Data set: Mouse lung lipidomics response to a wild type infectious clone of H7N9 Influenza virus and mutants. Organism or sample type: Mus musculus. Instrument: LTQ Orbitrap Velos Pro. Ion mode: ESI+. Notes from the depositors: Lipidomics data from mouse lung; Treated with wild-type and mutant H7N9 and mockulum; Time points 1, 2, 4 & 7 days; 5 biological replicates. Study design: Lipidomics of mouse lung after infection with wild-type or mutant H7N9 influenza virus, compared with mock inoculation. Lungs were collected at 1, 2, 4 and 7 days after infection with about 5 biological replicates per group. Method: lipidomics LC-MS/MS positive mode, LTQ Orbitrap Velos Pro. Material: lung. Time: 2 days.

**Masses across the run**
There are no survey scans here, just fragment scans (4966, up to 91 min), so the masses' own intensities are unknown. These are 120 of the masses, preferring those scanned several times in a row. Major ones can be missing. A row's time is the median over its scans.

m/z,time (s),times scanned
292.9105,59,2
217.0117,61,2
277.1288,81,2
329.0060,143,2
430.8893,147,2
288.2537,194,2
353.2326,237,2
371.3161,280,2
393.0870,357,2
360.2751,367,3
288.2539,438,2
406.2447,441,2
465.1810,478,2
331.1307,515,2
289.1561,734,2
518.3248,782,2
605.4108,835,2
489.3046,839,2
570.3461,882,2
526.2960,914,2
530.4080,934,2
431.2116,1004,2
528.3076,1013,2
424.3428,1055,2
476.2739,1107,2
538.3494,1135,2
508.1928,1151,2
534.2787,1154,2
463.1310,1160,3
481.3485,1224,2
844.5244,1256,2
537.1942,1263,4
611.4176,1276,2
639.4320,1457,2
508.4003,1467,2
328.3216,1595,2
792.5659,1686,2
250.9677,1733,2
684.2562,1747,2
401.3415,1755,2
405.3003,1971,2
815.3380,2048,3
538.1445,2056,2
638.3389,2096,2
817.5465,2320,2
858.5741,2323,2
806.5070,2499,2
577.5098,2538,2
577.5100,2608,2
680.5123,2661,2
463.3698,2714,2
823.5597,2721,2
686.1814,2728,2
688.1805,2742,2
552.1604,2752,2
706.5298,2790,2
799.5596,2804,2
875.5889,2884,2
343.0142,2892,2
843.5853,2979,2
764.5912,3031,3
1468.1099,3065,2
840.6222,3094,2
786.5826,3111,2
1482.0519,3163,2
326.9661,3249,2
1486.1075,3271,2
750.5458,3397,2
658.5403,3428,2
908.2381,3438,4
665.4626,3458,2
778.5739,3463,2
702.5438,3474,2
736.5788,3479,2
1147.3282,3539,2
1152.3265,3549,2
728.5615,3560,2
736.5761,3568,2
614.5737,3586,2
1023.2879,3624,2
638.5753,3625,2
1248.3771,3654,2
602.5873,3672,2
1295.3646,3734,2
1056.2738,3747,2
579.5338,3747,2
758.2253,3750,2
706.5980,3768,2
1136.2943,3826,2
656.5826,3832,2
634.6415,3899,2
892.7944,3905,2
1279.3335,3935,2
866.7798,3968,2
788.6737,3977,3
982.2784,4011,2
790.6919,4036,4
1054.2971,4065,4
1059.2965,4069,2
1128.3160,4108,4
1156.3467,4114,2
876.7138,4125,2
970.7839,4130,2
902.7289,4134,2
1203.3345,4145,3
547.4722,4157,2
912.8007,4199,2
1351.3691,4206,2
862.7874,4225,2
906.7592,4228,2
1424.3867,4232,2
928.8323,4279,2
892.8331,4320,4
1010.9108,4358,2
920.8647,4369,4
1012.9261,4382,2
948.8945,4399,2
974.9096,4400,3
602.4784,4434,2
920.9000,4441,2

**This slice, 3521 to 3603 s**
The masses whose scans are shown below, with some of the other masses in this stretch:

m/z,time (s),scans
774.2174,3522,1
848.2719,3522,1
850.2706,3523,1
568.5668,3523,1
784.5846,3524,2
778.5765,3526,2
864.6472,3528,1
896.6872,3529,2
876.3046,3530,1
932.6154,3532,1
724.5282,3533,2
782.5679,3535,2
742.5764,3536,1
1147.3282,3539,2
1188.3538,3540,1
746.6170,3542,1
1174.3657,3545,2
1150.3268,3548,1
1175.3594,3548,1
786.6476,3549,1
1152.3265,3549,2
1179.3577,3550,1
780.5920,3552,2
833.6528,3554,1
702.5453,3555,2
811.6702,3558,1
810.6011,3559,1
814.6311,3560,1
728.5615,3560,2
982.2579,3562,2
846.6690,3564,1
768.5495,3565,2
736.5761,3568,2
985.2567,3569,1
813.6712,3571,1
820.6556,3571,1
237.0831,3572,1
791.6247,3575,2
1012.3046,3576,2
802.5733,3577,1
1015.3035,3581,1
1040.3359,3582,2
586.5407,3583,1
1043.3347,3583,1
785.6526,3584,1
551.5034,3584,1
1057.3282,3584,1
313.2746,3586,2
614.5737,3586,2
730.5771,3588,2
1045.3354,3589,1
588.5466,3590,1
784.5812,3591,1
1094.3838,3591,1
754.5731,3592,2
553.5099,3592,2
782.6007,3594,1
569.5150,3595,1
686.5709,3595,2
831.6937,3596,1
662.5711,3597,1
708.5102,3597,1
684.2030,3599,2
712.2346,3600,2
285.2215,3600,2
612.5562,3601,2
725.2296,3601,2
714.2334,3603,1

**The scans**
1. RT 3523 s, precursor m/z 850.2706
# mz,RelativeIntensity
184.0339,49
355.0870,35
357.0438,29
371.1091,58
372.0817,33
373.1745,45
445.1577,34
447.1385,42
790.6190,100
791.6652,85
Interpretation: Reads as siloxane background ion. A better scan would help confirm this.

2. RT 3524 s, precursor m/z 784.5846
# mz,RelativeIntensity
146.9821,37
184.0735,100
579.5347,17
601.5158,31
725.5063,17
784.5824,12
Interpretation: Ion formula probably C42H84NNaO8P+. Likely class: Glycerophospholipids.
Fragment ions: 784.5824: precursor | 601.5158: C37H70NaO4+ | 146.9821: C2H5NaO4P+

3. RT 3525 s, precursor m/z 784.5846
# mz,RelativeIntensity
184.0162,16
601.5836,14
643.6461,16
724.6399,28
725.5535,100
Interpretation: Ion formula probably C44H83NO8P+. A better scan would help confirm this.

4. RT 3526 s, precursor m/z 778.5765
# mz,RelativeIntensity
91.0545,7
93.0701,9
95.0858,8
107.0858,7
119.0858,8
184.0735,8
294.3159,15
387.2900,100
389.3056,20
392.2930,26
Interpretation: The ion is C45H81NO7P+.
Fragment ions: 392.2930: C20H43NO4P+ | 389.3056: C25H41O3+ | 387.2900: C25H39O3+ | 294.3159: C20H40N+ | 184.0735: C5H15NO4P+ | 119.0858: C9H11+ | 107.0858: C8H11+ | 95.0858: C7H11+ | 93.0701: C7H9+ | 91.0545: C7H7+

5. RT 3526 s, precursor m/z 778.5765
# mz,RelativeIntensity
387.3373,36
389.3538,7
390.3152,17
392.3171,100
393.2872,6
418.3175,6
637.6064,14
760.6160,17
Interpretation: The ion is C45H81NO7P+. A better scan would help confirm this.
Fragment ions: 392.3171: C24H42NO3+

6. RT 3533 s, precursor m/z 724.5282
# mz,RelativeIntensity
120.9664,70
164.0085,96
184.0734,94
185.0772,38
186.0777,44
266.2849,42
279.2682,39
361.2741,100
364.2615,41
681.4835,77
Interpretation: The ion is C41H75NO7P+.
Fragment ions: 681.4835: C39H70O7P+ | 364.2615: C18H39NO4P+ | 361.2741: C23H37O3+ | 279.2682: C19H35O+ | 266.2849: C18H36N+ | 184.0734: C5H15NO4P+

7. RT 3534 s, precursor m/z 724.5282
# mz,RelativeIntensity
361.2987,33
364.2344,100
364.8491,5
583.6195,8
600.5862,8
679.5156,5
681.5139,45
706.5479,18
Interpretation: Ion formula probably C41H75NO7P+.

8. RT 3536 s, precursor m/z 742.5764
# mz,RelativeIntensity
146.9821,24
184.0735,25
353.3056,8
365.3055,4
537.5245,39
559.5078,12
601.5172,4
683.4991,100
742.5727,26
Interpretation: Ion formula probably C40H82NNaO7P+.
Fragment ions: 742.5727: precursor | 683.4991: C37H73NaO7P+ | 537.5245: C35H69O3+ | 365.3055: C23H41O3+ | 353.3056: C22H41O3+ | 146.9821: C2H5NaO4P+

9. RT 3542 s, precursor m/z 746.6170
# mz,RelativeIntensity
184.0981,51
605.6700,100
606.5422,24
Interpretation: Ion formula probably C41H85N3O6P+. Some main peaks are unassigned, so the spectrum may be mixed.

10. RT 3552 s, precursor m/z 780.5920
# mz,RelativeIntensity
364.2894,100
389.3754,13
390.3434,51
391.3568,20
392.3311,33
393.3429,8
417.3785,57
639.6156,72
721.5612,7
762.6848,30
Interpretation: The ion is C45H83NO7P+. A better scan would help confirm this.
Fragment ions: 391.3568: C26H47O2+

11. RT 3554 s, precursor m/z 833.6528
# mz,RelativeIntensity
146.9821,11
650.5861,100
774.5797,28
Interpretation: Likely formula C47H91N2O6P ([M+Na]+, ion C47H91N2NaO6P+). Likely class: Sphingolipids.
Fragment ions: 774.5797: C44H82NNaO6P+ | 146.9821: C2H5NaO4P+

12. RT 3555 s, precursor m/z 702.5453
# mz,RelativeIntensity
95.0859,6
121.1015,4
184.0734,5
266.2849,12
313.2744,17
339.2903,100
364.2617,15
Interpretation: Likely formula C39H76NO7P ([M+H]+, ion C39H77NO7P+).
Fragment ions: 364.2617: C18H39NO4P+ | 339.2903: C21H39O3+ | 313.2744: C19H37O3+ | 266.2849: C18H36N+ | 184.0734: C5H15NO4P+ | 121.1015: C9H13+ | 95.0859: C7H11+

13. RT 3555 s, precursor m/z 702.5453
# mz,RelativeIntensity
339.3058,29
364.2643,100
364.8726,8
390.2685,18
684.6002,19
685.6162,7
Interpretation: Ion formula probably C39H77NO7P+.
Fragment ions: 364.2643: C25H34NO+ | 339.3058: C25H39+

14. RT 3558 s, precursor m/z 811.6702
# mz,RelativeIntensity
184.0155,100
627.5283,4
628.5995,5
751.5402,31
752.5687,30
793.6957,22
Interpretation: Appears at about the same time as scan 11, and the two masses fit one molecule, C47H91N2O6P, as [M+Na]+ there and [M+H]+ here. Lipid SM 42:3;O2 (C47H91N2O6P, [M+H]+); chains and positions are not fixed. This ion alone may not settle the call.
Fragment ions: 184.0155: C7H7NO3P+

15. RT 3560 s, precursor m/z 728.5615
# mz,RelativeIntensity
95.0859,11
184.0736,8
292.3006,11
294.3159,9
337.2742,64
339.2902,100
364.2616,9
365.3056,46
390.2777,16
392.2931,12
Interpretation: Ion formula probably C41H79NO7P+. Likely class: Glycerophospholipids.
Fragment ions: 392.2931: C20H43NO4P+ | 390.2777: C20H41NO4P+ | 365.3056: C23H41O3+ | 364.2616: C18H39NO4P+ | 339.2902: C21H39O3+ | 337.2742: C21H37O3+ | 294.3159: C20H40N+ | 292.3006: C20H38N+ | 184.0736: C5H15NO4P+ | 95.0859: C7H11+

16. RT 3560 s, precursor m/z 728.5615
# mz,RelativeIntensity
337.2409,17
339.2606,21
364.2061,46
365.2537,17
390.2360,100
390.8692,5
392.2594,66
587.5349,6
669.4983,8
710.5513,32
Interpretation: Likely formula C41H78NO7P ([M+H]+, ion C41H79NO7P+). A better scan would help confirm this.
Fragment ions: 710.5513: C41H77NO6P+ | 392.2594: C26H34NO2+ | 337.2409: C23H31NO+•

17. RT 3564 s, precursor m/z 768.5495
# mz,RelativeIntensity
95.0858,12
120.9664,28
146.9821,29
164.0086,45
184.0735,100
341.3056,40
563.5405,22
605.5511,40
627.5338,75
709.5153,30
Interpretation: Mass differences fit C2H8NO4P to 627.5338. Small ions: 95.0858 C7H11+.

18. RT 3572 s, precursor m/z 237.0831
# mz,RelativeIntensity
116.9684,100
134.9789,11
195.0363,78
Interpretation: Reads as inorganic or metal-containing ion.

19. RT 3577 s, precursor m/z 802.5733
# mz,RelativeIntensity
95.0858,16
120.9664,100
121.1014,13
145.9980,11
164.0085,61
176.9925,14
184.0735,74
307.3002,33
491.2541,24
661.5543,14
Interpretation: Ion formula probably C45H82NNaO7P+. Likely class: Glycerophospholipids.
Fragment ions: 661.5543: C43H74NaO3+ | 491.2541: C25H41NaO6P+ | 307.3002: C21H39O+ | 176.9925: C3H7NaO5P+ | 164.0085: C2H8NNaO4P+ | 145.9980: C2H6NNaO3P+ | 121.1014: C9H13+ | 95.0858: C7H11+

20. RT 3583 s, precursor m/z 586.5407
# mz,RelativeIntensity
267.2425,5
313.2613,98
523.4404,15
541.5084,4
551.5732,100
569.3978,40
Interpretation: Ion formula probably C35H72NO5+. A better scan would help confirm this. Some main peaks are unassigned, so the spectrum may be mixed.

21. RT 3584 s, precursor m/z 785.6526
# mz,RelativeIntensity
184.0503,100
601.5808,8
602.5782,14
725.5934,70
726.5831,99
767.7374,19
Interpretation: Likely the lipid SM 40:2;O2 (C45H89N2O6P, [M+H]+).
Fragment ions: 726.5831: C42H81NO6P+

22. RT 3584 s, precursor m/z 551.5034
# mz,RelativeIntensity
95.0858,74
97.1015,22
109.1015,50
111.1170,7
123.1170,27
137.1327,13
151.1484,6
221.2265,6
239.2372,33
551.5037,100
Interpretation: The ion is C35H67O4+. Likely class: Glycerolipids.
Fragment ions: 551.5037: precursor | 239.2372: C16H31O+ | 221.2265: C16H29+ | 151.1484: C11H19+ | 137.1327: C10H17+ | 123.1170: C9H15+ | 111.1170: C8H15+ | 109.1015: C8H13+ | 97.1015: C7H13+ | 95.0858: C7H11+

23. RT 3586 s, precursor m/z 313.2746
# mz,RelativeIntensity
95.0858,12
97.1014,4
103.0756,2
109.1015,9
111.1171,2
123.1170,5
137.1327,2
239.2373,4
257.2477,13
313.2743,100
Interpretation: Likely the lipid MG 16:0 (C19H38O4, [M+H-H2O]+).
Fragment ions: 313.2743: precursor | 257.2477: C16H33O2+ | 239.2373: C16H31O+ | 137.1327: C10H17+ | 123.1170: C9H15+ | 111.1171: C8H15+ | 109.1015: C8H13+ | 103.0756: C5H11O2+ | 97.1014: C7H13+ | 95.0858: C7H11+

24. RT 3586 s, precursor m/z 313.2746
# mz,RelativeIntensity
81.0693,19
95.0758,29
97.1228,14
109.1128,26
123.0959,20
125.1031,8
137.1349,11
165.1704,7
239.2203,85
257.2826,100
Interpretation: The ion is C19H37O3+. A better scan would help confirm this. Some main peaks are unassigned, so the spectrum may be mixed.

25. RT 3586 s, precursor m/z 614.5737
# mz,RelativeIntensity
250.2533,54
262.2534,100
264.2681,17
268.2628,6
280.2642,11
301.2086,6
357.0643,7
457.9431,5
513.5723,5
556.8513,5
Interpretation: Ion formula probably C37H76NO5+. A better scan would help confirm this.
Fragment ions: 280.2642: C18H34NO+ | 268.2628: C17H34NO+ | 264.2681: C18H34N+ | 262.2534: C18H32N+ | 250.2533: C17H32N+

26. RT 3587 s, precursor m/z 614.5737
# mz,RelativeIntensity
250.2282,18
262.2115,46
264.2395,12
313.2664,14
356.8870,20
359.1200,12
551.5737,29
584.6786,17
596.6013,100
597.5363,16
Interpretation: Ion formula probably C37H76NO5+. A better scan would help confirm this. Some main peaks are unassigned, so the spectrum may be mixed.

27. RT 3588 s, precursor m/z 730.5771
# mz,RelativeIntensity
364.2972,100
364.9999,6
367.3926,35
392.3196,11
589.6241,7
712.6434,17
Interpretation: The ion is C41H81NO7P+. A better scan would help confirm this.
Fragment ions: 367.3926: C25H51O+ | 364.2972: C19H43NO3P+

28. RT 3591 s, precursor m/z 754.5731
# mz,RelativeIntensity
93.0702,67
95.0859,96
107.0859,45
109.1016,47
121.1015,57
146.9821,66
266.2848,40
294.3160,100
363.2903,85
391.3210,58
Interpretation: The ion is C43H81NO7P+.
Fragment ions: 391.3210: C25H43O3+ | 363.2903: C23H39O3+ | 294.3160: C20H40N+ | 266.2848: C18H36N+ | 121.1015: C9H13+ | 109.1016: C8H13+ | 107.0859: C8H11+ | 95.0859: C7H11+ | 93.0702: C7H9+

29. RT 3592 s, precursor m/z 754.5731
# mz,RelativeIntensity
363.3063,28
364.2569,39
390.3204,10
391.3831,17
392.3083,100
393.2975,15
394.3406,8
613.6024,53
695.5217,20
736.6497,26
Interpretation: Ion formula probably C43H81NO7P+. A better scan would help confirm this.

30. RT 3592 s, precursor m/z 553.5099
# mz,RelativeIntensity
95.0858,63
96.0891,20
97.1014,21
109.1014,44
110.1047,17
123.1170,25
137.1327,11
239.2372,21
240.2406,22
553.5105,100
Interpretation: Small ions: 137.1327 C10H17+, 123.1170 C9H15+, 109.1014 C8H13+, 97.1014 C7H13+, 95.0858 C7H11+.

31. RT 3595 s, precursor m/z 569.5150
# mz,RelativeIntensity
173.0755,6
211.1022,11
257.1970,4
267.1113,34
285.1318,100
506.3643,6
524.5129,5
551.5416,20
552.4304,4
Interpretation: Ion formula probably C35H69O5+. A better scan would help confirm this. Some main peaks are unassigned, so the spectrum may be mixed.

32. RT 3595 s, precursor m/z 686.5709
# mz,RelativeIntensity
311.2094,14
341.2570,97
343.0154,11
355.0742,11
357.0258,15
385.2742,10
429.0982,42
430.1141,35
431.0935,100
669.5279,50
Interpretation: Ion formula probably C43H76NO5+. Some main peaks are unassigned, so the spectrum may be mixed.

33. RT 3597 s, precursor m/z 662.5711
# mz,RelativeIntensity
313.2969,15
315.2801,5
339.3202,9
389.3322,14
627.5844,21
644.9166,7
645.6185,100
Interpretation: Ion formula probably C41H76NO5+. Some main peaks are unassigned, so the spectrum may be mixed.

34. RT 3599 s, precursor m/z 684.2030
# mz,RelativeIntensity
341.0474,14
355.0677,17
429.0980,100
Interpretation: Reads as siloxane background ion. A better scan would help confirm this.

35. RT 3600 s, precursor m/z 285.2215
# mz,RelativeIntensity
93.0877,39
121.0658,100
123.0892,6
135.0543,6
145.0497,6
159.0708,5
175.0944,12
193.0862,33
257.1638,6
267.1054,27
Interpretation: The ion is C20H29O+. A better scan would help confirm this. Some main peaks are unassigned, so the spectrum may be mixed.

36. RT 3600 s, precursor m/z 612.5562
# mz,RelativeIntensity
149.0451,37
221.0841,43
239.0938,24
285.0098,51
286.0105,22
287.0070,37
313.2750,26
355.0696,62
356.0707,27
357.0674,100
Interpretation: Not annotated.

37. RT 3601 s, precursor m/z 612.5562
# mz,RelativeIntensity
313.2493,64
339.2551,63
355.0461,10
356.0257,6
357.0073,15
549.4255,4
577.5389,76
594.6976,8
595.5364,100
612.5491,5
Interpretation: Ion formula probably C37H74NO5+. A better scan would help confirm this.

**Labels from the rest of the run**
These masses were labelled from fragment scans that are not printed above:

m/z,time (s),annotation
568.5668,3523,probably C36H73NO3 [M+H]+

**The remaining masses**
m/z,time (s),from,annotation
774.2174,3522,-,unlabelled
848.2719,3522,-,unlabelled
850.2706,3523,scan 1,probably a siloxane background ion
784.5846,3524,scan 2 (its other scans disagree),tentatively C42H84NNaO8P+
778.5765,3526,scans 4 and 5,C45H81NO7P+
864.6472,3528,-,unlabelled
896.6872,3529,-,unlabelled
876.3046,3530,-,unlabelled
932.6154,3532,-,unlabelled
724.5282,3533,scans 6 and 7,C41H75NO7P+
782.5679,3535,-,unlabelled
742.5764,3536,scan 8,tentatively C40H82NNaO7P+
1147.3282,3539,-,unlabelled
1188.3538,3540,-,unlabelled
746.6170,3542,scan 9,tentatively C41H85N3O6P+ (the spectrum may be mixed)
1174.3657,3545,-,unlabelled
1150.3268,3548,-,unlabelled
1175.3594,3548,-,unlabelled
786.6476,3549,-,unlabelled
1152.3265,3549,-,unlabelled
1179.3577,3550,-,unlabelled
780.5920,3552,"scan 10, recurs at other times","probably C45H83NO7P+ (perhaps background, or a peak's tail)"
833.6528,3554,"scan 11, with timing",probably [M+Na]+ of the molecule that gives 811.6702 (likely SM 42:3;O2)
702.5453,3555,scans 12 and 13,probably C39H76NO7P [M+H]+
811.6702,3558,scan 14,"likely SM 42:3;O2, C47H91N2O6P [M+H]+"
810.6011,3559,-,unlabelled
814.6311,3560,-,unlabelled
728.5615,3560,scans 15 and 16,probably C41H78NO7P [M+H]+
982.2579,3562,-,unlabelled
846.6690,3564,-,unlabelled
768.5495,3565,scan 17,unlabelled
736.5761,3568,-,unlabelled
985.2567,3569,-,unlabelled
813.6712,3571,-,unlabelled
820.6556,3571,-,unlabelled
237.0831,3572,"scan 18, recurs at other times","probably an inorganic or metal-containing ion (perhaps background, or a peak's tail)"
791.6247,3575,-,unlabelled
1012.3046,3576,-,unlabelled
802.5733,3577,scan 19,tentatively C45H82NNaO7P+
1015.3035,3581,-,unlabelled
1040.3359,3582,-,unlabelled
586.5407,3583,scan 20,tentatively C35H72NO5+ (the spectrum may be mixed)
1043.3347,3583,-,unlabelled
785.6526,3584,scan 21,"likely SM 40:2;O2, C45H89N2O6P [M+H]+"
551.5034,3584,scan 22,C35H67O4+
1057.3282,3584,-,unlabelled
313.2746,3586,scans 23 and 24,"likely MG 16:0, C19H38O4 [M+H-H2O]+"
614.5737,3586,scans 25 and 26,tentatively C37H76NO5+
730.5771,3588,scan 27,probably C41H81NO7P+
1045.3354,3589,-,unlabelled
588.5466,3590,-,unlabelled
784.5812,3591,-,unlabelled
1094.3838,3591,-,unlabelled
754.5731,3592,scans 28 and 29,C43H81NO7P+
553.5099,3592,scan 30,unlabelled
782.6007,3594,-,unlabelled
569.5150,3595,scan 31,tentatively C35H69O5+ (the spectrum may be mixed)
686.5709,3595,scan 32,tentatively C43H76NO5+ (the spectrum may be mixed)
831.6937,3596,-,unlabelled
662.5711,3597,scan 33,tentatively C41H76NO5+ (the spectrum may be mixed)
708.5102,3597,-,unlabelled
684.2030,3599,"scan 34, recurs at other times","probably a siloxane background ion (perhaps background, or a peak's tail)"
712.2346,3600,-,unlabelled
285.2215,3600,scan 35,probably C20H29O+ (the spectrum may be mixed)
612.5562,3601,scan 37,tentatively C37H74NO5+
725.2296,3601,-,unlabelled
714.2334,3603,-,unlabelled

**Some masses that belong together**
- At 3558 s, 2 masses probably come from one molecule, likely SM 42:3;O2 (C47H91N2O6P): 811.6702 [M+H]+ and 833.6528 [M+Na]+.